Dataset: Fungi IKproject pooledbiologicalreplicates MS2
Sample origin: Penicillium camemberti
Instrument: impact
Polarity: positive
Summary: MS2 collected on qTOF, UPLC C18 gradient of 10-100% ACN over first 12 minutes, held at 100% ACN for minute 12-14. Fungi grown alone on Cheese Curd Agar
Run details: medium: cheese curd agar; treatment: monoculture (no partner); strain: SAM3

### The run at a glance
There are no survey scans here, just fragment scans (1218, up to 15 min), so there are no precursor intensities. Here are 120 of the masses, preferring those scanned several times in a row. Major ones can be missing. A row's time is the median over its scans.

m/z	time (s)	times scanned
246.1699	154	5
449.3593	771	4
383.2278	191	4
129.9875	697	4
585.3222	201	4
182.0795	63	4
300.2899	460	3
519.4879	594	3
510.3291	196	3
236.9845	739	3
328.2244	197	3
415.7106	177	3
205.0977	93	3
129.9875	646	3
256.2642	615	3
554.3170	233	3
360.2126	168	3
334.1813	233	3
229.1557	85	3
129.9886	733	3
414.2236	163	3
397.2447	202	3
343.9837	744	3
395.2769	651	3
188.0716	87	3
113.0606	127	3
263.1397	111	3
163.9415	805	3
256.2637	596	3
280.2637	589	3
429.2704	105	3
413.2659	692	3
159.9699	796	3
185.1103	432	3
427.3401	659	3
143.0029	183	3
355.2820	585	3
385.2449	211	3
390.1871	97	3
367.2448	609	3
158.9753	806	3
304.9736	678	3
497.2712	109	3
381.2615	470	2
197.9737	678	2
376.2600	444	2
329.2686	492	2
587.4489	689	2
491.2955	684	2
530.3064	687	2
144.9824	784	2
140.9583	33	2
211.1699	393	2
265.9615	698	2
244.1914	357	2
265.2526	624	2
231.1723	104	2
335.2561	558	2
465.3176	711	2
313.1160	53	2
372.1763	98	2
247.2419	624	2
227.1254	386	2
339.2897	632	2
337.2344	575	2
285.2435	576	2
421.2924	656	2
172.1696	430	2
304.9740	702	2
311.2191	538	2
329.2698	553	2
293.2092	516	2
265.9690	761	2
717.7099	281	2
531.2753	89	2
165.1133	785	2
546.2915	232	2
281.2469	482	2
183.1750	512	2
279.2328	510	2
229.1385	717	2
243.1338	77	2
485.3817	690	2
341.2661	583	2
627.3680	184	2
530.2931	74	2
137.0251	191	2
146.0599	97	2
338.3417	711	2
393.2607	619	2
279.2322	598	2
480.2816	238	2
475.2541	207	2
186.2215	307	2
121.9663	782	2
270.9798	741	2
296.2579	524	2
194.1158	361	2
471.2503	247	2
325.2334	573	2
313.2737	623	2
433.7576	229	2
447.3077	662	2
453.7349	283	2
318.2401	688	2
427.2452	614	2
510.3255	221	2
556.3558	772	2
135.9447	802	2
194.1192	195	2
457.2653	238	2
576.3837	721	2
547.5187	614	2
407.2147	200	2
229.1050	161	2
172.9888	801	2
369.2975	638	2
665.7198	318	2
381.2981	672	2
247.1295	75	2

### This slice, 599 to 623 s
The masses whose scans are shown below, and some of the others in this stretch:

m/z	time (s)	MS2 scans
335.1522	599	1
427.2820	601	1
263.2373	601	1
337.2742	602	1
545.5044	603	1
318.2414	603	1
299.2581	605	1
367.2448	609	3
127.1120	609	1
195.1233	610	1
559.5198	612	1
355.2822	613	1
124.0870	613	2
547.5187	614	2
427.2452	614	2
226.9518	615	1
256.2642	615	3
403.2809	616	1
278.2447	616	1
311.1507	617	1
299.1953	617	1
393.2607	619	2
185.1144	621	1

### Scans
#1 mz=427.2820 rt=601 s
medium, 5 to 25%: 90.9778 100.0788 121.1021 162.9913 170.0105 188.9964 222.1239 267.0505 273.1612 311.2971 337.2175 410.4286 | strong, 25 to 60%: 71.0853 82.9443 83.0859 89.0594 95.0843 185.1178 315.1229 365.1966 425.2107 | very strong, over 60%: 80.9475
Small ions: 121.1021 C9H13+, 89.0594 C4H9O2+, 83.0859 C6H11+, 71.0853 C5H11+.

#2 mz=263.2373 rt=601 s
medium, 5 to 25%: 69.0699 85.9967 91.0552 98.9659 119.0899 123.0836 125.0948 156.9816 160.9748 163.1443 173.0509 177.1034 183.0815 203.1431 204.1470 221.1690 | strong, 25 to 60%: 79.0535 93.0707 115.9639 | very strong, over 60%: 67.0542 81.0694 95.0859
Ion formula C18H31O+; adduct and structure open. Much of the strong signal is not assigned to this ion.

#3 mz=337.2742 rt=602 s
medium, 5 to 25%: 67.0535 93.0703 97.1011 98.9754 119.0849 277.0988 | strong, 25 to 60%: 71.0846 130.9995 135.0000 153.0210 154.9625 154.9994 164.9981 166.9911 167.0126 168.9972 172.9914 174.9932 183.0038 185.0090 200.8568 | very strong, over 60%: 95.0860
Tentative composition C21H37O3+. Much of the strong signal is not assigned to this ion.

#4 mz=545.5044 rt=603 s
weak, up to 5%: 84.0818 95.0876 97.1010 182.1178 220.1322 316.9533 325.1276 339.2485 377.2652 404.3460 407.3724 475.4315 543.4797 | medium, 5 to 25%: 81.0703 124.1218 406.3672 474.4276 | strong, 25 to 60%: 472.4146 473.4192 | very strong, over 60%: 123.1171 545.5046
Tentative composition C35H65N2O2+.
Fragment ions:
545.5046 C35H65N2O2+ precursor
472.4146 C31H54NO2+ loss of C4H11N
406.3672 C26H48NO2+
123.1171 C9H15+
81.0703 C6H9+
Structure candidates for C35H64N2O2 [M+H]+, most likely first:
0.20 CCCCCCCCCCCCCCCCCCCCC=CC1CC(=O)N(C2CC(C)(C)NC(C)(C)C2)C1=O (in silico)
0.80 not listed

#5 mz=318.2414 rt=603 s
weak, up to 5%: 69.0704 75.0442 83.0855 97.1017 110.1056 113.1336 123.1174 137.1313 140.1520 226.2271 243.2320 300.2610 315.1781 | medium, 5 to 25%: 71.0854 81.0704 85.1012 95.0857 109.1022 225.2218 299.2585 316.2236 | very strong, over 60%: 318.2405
Small ions: 123.1174 C9H15+, 113.1336 C8H17+, 109.1022 C8H13+, 97.1017 C7H13+, 95.0857 C7H11+, 85.1012 C6H13+, 83.0855 C6H11+, 81.0704 C6H9+, 75.0442 C3H7O2+, 71.0854 C5H11+, 69.0704 C5H9+.

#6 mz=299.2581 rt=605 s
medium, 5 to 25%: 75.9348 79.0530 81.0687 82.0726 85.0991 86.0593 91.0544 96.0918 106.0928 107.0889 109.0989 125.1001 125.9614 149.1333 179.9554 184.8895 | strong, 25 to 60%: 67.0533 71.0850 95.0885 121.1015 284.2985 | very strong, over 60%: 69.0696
Ion formula C18H35O3+; adduct and structure open. Much of the strong signal is not assigned to this ion.

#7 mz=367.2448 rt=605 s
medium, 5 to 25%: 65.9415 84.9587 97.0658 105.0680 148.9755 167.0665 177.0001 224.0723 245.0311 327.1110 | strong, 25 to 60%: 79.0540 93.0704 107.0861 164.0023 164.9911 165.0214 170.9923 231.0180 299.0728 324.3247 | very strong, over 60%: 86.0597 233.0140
Tentative composition C19H36NaO5+. Another ion of the same compound would help confirm this. Much of the strong signal is not assigned to this ion.

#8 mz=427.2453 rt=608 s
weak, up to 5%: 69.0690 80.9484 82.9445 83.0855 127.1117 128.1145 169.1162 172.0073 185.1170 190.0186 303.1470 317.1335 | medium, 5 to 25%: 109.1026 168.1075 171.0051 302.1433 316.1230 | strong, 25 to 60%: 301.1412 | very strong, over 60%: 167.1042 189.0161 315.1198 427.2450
Likely formula C24H36O5 ([M+Na]+, ion C24H36NaO5+). Likely class: Benzene and substituted derivatives.
Fragment ions:
427.2450 C24H36NaO5+ precursor
315.1198 C16H20NaO5+
301.1412 C16H22NaO4+
189.0161 C8H6NaO4+
167.1042 C8H16NaO2+
127.1117 C8H15O+
109.1026 C8H13+
Structure candidates for C24H36O5 [M+Na]+, most likely first:
0.08 CCCCC(CC)COC(=O)c1ccccc1C(=O)OCC(CC)CCC(C)=O (in silico)
0.05 2-O-octanoyl 1-O-octyl benzene-1,2-dicarboxylate, CCCCCCCCOC(=O)c1ccccc1C(=O)OC(=O)CCCCCCC
0.87 not listed

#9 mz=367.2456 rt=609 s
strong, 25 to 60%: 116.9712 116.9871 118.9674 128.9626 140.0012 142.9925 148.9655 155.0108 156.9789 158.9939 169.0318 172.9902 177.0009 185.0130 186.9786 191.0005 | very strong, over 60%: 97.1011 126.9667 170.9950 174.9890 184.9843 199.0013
Tentative composition C19H36NaO5+. Another ion of the same compound would help confirm this. Much of the strong signal is not assigned to this ion.

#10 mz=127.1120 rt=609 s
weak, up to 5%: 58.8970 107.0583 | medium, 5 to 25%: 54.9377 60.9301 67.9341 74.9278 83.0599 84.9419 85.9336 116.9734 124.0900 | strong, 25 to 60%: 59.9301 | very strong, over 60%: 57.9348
Tentative composition C8H15O+. Much of the strong signal is not assigned to this ion.

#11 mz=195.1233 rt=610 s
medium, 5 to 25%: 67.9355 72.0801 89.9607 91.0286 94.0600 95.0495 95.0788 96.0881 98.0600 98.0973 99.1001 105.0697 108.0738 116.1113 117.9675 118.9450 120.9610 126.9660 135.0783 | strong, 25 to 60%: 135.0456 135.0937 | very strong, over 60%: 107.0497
Small ions: 98.0973 C6H12N+, 72.0801 C4H10N+.

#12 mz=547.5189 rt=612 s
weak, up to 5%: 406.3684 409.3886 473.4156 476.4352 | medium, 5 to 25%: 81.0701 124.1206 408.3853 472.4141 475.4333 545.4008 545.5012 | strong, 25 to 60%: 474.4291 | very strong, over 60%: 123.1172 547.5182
Small ions: 123.1172 C9H15+, 81.0701 C6H9+. Formula candidates: C35H67N2O2+ 0.15.

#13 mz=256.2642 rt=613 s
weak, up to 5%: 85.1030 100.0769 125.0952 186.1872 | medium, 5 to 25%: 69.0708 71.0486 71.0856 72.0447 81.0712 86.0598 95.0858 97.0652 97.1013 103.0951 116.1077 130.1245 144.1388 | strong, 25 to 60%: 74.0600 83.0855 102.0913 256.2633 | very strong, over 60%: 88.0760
[M+H]+ of C16H33NO. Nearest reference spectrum Palmitamide, CCCCCCCCCCCCCCCC(N)=O; the fit is partial, so an isomer is as likely. In shorthand, FA 16:0 amide. Branching and double-bond position are not determined by this spectrum. (Lipids and lipid-like molecules / Fatty Acyls).
Fragment ions:
256.2633 C16H34NO+ precursor
186.1872 C11H24NO+ loss of C5H10
144.1388 C8H18NO+
116.1077 C6H14NO+
102.0913 C5H12NO+
100.0769 C5H10NO+
97.1013 C7H13+
88.0760 C4H10NO+
86.0598 C4H8NO+
83.0855 C6H11+
81.0712 C6H9+
74.0600 C3H8NO+
71.0856 C5H11+
71.0486 C4H7O+
69.0708 C5H9+

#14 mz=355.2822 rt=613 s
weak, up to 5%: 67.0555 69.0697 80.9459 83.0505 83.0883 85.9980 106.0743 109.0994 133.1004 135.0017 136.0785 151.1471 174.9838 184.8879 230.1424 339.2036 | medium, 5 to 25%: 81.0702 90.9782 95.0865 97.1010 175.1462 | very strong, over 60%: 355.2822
Small ions: 97.1010 C7H13+, 95.0865 C7H11+, 83.0505 C5H7O+, 81.0702 C6H9+, 69.0697 C5H9+, 67.0555 C5H7+.

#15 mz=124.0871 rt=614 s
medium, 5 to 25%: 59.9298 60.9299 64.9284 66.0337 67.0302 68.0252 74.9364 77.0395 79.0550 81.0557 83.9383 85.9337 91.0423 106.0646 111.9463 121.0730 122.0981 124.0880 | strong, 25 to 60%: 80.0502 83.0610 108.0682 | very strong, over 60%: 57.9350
Ion formula C6H10N3+; adduct and structure open. Much of the strong signal is not assigned to this ion.

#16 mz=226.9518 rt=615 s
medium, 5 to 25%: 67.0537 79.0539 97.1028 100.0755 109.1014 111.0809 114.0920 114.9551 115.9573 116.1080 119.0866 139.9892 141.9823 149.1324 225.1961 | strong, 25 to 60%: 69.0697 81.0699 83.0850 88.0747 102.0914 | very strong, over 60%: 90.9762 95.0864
No annotation.

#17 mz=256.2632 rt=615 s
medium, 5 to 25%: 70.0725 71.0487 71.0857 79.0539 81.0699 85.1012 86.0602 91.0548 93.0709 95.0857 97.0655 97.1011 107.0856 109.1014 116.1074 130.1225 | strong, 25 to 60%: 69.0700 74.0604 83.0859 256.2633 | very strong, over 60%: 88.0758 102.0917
Ion formula C16H34NO+; adduct and structure open.
Fragment ions:
256.2633 C16H34NO+ precursor
130.1225 C7H16NO+
116.1074 C6H14NO+
109.1014 C8H13+
107.0856 C8H11+
102.0917 C5H12NO+
97.1011 C7H13+
97.0655 C6H9O+
95.0857 C7H11+
93.0709 C7H9+
88.0758 C4H10NO+
86.0602 C4H8NO+
85.1012 C6H13+
83.0859 C6H11+
81.0699 C6H9+
79.0539 C6H7+
74.0604 C3H8NO+
71.0857 C5H11+
71.0487 C4H7O+
69.0700 C5H9+

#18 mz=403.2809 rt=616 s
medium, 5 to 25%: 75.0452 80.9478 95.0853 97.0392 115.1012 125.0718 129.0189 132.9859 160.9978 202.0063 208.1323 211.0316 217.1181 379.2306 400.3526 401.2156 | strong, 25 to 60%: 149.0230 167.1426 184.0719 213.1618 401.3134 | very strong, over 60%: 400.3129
Small ions: 125.0718 C6H9N2O+, 95.0853 C7H11+, 75.0452 C3H7O2+.

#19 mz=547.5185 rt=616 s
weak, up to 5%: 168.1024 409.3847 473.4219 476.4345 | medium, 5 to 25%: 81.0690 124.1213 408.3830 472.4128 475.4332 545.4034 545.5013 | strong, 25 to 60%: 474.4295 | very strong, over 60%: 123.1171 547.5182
Likely formula C35H66N2O2 ([M+H]+, ion C35H67N2O2+).
Fragment ions:
547.5182 C35H67N2O2+ precursor
474.4295 C31H56NO2+ loss of C4H11N
408.3830 C26H50NO2+
123.1171 C9H15+
Structure candidates for C35H66N2O2 [M+H]+, most likely first:
0.18 CCCCCCCCCCCCCCCCCCCCCCC1CC(=O)N(C2CC(C)(C)NC(C)(C)C2)C1=O (in silico)
0.05 CCCCCCCCCCCCCCCCC(C)C(C)CC1C(=O)N(C2CC(C)(C)NC(C)(C)C2)C(=O)C1C
0.04 CCCCCCCCCCCCCCCCCCC(C)CC1C(=O)N(C2CC(C)(C)NC(C)(C)C2)C(=O)C1C
0.73 not listed

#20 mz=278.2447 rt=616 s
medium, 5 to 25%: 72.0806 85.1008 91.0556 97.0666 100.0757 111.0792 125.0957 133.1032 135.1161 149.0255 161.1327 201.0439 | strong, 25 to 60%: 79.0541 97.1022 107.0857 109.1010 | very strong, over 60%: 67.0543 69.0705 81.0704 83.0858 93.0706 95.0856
Appears at about the same time as scan 13, and together they fit one molecule, C16H33NO, as [M+H]+ there and [M+Na]+ here. So this ion is probably C16H33NNaO+.
Fragment ions:
125.0957 C8H13O+
111.0792 C5H12NaO+
109.1010 C8H13+
107.0857 C8H11+
100.0757 C5H10NO+
97.1022 C7H13+
95.0856 C7H11+
93.0706 C7H9+
85.1008 C6H13+
83.0858 C6H11+
81.0704 C6H9+
79.0541 C6H7+
72.0806 C4H10N+
69.0705 C5H9+
67.0543 C5H7+

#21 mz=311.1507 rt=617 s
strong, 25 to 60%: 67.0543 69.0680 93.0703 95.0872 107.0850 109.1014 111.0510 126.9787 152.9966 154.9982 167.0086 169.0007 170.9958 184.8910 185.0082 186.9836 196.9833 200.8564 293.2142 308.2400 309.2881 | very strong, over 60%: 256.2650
Small ions: 109.1014 C8H13+, 93.0703 C7H9+, 67.0543 C5H7+.

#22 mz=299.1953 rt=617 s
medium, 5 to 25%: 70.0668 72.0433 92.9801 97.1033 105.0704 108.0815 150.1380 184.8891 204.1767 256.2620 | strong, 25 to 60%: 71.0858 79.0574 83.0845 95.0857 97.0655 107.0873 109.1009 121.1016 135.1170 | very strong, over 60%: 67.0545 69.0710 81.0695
Small ions: 135.1170 C10H15+, 121.1016 C9H13+, 109.1009 C8H13+, 108.0815 C7H10N+, 105.0704 C8H9+, 97.0655 C6H9O+, 95.0857 C7H11+, 81.0695 C6H9+, 71.0858 C5H11+, 69.0710 C5H9+, 67.0545 C5H7+. Formula candidates: C15H27N2O4+ 0.12.

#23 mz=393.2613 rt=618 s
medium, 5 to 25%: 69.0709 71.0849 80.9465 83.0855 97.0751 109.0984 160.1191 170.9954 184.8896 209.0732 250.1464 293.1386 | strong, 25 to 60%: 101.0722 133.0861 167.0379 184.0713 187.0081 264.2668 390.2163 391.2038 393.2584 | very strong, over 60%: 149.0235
Small ions: 101.0722 C4H9N2O+, 83.0855 C6H11+, 71.0849 C5H11+, 69.0709 C5H9+.

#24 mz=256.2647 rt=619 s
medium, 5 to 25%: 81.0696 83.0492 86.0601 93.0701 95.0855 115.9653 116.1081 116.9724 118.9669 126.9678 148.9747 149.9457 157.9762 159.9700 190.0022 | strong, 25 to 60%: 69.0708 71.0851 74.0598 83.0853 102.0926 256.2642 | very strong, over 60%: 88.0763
Ion formula C16H34NO+; adduct and structure open.
Fragment ions:
256.2642 C16H34NO+ precursor
116.1081 C6H14NO+
102.0926 C5H12NO+
95.0855 C7H11+
93.0701 C7H9+
88.0763 C4H10NO+
86.0601 C4H8NO+
83.0853 C6H11+
83.0492 C5H7O+
81.0696 C6H9+
74.0598 C3H8NO+
71.0851 C5H11+
69.0708 C5H9+

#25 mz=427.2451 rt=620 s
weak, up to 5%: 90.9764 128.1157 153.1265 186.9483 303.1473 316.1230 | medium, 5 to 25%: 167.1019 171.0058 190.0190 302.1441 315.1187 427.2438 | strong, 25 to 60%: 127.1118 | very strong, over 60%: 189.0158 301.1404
Likely formula C24H36O5 ([M+Na]+, ion C24H36NaO5+). Likely class: Benzene and substituted derivatives.
Fragment ions:
427.2438 C24H36NaO5+ precursor
301.1404 C16H22NaO4+
189.0158 C8H6NaO4+
127.1118 C8H15O+
Structure candidates for C24H36O5 [M+Na]+, most likely first:
0.11 2-O-octanoyl 1-O-octyl benzene-1,2-dicarboxylate, CCCCCCCCOC(=O)c1ccccc1C(=O)OC(=O)CCCCCCC
0.06 CCCCC(CC)COC(=O)c1ccccc1C(=O)OCC(CC)CCC(C)=O (in silico)
0.83 not listed

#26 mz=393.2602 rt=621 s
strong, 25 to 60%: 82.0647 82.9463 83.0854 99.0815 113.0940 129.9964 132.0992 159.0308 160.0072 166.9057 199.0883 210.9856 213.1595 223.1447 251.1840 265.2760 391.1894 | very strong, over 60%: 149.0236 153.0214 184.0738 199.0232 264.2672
Small ions: 99.0815 C6H11O+, 83.0854 C6H11+.

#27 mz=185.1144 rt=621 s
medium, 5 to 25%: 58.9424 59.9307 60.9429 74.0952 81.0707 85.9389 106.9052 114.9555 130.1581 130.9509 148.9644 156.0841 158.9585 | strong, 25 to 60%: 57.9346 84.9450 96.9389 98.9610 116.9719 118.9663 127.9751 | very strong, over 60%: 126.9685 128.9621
No annotation.

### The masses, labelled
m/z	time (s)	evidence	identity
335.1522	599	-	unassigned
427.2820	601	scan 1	unassigned
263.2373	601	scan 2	probably C18H31O+ (the spectrum may be mixed)
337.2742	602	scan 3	tentatively C21H37O3+ (the spectrum may be mixed)
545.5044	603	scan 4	tentatively C35H65N2O2+
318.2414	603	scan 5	unassigned
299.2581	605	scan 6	probably C18H35O3+ (the spectrum may be mixed)
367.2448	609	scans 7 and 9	tentatively C19H36NaO5+ (the spectrum may be mixed)
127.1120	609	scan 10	tentatively C8H15O+ (the spectrum may be mixed)
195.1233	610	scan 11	unassigned
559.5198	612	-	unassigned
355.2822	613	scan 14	unassigned
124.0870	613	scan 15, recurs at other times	probably C6H10N3+ (the spectrum may be mixed) (perhaps background, or a peak's tail)
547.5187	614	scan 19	probably C35H66N2O2 [M+H]+
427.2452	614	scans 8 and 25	probably C24H36O5 [M+Na]+
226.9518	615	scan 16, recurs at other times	unassigned (perhaps background, or a peak's tail)
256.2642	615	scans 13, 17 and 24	tentatively Palmitamide or an isomer, C16H33NO [M+H]+, usually a lab contaminant
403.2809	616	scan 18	unassigned
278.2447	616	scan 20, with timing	probably [M+Na]+ of the molecule that gives 256.2642 (tentatively Palmitamide or an isomer), usually a lab contaminant
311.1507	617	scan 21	unassigned
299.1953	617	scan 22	unassigned
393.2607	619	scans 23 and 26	unassigned
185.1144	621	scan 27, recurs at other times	unassigned (perhaps background, or a peak's tail)

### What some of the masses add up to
- At 615 s, 2 masses probably come from one molecule, tentatively Palmitamide or an isomer (C16H33NO), usually a lab contaminant: 256.2642 [M+H]+ and 278.2447 [M+Na]+.